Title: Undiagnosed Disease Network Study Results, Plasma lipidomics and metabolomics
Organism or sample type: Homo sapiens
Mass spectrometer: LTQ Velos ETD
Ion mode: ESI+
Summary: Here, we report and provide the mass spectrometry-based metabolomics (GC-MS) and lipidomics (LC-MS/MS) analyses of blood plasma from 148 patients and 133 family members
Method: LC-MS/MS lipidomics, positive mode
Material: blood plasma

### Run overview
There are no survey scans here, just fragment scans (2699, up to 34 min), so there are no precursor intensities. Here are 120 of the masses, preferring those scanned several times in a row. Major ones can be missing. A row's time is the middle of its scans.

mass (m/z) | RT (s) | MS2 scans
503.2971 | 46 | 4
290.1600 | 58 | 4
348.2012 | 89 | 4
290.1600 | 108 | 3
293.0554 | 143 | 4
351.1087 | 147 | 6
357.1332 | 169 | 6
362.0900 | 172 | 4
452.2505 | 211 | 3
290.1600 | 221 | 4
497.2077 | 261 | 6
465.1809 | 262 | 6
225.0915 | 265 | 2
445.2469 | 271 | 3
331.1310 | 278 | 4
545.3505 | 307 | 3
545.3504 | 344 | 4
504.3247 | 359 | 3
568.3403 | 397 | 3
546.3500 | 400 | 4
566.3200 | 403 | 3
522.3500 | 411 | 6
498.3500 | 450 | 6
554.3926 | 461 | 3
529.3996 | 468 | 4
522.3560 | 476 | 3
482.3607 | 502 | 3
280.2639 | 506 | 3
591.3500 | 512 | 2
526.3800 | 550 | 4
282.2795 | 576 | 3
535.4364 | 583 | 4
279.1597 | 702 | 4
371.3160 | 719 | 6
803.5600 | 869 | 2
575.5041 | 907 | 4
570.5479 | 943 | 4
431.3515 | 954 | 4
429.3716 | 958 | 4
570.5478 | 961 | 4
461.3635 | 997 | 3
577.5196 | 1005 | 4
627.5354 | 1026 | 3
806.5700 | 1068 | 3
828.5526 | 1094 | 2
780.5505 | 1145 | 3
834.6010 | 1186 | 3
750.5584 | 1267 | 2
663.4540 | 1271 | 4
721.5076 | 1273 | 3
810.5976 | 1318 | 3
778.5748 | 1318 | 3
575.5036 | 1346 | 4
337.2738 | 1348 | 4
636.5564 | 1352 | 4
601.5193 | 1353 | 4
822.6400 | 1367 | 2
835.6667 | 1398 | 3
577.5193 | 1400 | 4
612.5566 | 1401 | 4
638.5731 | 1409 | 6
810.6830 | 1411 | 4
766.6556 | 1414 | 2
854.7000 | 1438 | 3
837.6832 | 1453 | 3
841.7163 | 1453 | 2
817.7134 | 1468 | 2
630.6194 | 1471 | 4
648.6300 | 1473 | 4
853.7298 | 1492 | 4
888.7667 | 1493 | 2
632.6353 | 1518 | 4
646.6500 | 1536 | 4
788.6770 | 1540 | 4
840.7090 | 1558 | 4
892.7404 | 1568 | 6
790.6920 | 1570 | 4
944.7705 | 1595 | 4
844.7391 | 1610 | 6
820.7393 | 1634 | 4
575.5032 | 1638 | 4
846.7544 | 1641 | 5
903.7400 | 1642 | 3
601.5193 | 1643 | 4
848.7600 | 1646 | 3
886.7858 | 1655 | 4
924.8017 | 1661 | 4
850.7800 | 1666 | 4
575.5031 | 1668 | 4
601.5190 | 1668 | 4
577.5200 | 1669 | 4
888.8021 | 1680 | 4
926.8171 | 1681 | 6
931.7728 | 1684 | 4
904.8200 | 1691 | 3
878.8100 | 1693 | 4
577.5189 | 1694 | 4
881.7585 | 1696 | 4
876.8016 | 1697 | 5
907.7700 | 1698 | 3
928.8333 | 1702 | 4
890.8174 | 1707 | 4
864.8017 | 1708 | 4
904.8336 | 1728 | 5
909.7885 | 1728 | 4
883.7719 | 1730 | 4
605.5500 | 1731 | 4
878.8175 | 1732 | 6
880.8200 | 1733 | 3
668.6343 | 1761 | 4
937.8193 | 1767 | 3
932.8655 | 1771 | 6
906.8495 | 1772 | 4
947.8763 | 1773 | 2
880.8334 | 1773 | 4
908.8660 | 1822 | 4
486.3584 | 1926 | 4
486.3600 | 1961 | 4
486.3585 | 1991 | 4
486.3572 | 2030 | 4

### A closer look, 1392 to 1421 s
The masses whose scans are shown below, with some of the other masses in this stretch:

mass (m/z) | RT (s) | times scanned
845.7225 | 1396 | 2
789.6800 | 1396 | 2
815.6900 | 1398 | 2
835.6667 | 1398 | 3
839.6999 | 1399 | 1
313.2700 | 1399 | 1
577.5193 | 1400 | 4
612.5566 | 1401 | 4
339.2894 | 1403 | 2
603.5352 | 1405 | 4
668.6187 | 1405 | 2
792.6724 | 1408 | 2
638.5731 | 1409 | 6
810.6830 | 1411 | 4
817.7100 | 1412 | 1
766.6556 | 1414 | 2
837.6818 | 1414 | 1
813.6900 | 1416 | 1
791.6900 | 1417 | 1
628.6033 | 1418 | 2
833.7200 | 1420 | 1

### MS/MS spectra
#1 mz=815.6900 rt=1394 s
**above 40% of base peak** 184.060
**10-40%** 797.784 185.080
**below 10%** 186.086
Best ion formula, uncertain: C47H94N2O6P+. What was isolated is the M+2 isotope of that ion.

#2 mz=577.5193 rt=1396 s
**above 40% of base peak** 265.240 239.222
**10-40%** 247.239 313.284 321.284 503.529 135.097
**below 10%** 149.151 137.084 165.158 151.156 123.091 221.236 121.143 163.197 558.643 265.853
The ion is C37H69O4+. A better scan would help confirm this.

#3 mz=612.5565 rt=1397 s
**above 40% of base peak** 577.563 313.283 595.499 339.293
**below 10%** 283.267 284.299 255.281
The ion is C37H74NO5+. A better scan would help confirm this. Some main peaks are unassigned, so the spectrum may be mixed.

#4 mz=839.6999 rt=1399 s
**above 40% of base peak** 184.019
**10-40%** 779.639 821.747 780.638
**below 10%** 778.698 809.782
Probably SM 44:3;O2, C49H95N2O6P, as [M+H]+. A better scan would help confirm this.
Peaks: 780.638 = C47H89O6P+•

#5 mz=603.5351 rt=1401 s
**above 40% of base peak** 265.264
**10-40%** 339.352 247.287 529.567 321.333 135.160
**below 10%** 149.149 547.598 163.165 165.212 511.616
Best ion formula, uncertain: C39H71O4+. Some main peaks are unassigned, so the spectrum may be mixed.

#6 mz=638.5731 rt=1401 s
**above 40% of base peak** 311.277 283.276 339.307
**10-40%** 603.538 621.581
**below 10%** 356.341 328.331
Best ion formula, uncertain: C39H76NO5+. Some main peaks are unassigned, so the spectrum may be mixed.

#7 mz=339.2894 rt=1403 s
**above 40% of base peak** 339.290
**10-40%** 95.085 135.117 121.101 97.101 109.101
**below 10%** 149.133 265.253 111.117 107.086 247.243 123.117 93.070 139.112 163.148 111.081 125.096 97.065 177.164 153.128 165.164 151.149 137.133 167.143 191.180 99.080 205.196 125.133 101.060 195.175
Likely formula C21H40O4 ([M+H-H2O]+, ion C21H39O3+).
Peaks: 93.070 = C7H9+; 95.085 = C7H11+; 97.065 = C6H9O+; 97.101 = C7H13+; 99.080 = C6H11O+; 107.086 = C8H11+; 109.101 = C8H13+; 111.081 = C7H11O+; 111.117 = C8H15+; 121.101 = C9H13+; 123.117 = C9H15+; 125.096 = C8H13O+; 125.133 = C9H17+; 135.117 = C10H15+; 137.133 = C10H17+; 139.112 = C9H15O+; 149.133 = C11H17+; 151.149 = C11H19+; 153.128 = C10H17O+; 163.148 = C12H19+; 165.164 = C12H21+; 167.143 = C11H19O+; 177.164 = C13H21+; 191.180 = C14H23+; 205.196 = C15H25+; 247.243 = C18H31+; 265.253 = C18H33O+; 339.290 = precursor

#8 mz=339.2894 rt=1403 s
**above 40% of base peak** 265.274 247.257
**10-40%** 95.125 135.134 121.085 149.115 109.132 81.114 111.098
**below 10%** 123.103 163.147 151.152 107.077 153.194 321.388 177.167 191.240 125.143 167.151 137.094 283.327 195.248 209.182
The ion is C21H39O3+. A better scan would help confirm this. Some main peaks are unassigned, so the spectrum may be mixed.

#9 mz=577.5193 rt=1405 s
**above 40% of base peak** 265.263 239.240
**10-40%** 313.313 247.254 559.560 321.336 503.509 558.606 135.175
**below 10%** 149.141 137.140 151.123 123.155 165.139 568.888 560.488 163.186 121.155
The ion is C37H69O4+. A better scan would help confirm this.

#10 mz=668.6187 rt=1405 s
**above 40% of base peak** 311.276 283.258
Best ion formula, uncertain: C41H82NO5+.

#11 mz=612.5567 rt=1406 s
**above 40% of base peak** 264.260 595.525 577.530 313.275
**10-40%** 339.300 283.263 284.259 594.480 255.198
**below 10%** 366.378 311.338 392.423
The ion is C37H74NO5+.

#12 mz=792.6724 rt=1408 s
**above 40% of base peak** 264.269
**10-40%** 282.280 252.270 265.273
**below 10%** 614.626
Probably HexCer 42:2;O2, C48H91NO8, as [M+H-H2O]+.
Peaks: 252.270 = C17H34N+; 264.269 = C18H34N+; 282.280 = C18H36NO+; 614.626 = C42H80NO+

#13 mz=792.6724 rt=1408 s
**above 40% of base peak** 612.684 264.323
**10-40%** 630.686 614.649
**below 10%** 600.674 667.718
The ion is C48H90NO7+. A better scan would help confirm this.

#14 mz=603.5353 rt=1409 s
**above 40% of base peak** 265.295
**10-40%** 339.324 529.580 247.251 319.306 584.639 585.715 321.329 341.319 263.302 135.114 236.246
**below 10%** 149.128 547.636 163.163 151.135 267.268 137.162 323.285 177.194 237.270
Best ion formula, uncertain: C39H71O4+.

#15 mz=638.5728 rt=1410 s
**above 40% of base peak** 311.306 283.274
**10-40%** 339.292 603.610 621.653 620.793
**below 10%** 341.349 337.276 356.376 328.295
Best ion formula, uncertain: C39H76NO5+. Some main peaks are unassigned, so the spectrum may be mixed.

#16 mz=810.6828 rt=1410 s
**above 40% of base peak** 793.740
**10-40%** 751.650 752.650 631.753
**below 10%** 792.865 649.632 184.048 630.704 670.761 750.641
Best ion formula, uncertain: C48H92NO8+. A better scan would help confirm this. Some main peaks are unassigned, so the spectrum may be mixed.

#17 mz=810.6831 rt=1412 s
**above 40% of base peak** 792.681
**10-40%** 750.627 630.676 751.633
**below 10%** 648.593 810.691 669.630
Best ion formula, uncertain: C48H92NO8+. A better scan would help confirm this.

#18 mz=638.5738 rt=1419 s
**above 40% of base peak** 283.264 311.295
Best ion formula, uncertain: C39H76NO5+.
Peaks: 283.264 = C18H35O2+; 311.295 = C20H39O2+

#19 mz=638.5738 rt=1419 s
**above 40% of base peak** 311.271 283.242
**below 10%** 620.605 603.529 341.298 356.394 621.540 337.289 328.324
Best ion formula, uncertain: C39H76NO5+. A better scan would help confirm this.

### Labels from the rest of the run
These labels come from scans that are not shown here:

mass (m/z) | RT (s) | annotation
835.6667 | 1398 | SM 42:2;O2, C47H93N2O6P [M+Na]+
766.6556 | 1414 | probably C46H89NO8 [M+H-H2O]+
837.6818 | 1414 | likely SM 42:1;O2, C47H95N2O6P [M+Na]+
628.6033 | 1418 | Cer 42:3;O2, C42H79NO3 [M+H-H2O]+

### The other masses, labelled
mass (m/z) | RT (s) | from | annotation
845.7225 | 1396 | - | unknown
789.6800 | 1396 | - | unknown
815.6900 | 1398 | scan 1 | perhaps an isotope peak of C47H94N2O6P+
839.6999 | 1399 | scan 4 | likely SM 44:3;O2, C49H95N2O6P [M+H]+
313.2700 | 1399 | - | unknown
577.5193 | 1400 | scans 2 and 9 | probably C37H69O4+
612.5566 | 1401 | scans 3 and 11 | probably C37H74NO5+ (the spectrum may be mixed)
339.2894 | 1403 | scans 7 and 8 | probably C21H40O4 [M+H-H2O]+
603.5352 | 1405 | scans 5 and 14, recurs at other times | tentatively C39H71O4+ (the spectrum may be mixed) (perhaps background, or a peak's tail)
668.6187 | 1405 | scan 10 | tentatively C41H82NO5+
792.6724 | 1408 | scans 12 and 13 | likely HexCer 42:2;O2, C48H91NO8 [M+H-H2O]+
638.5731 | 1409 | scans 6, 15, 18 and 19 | tentatively C39H76NO5+ (the spectrum may be mixed)
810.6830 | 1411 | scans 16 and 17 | tentatively C48H92NO8+ (the spectrum may be mixed)
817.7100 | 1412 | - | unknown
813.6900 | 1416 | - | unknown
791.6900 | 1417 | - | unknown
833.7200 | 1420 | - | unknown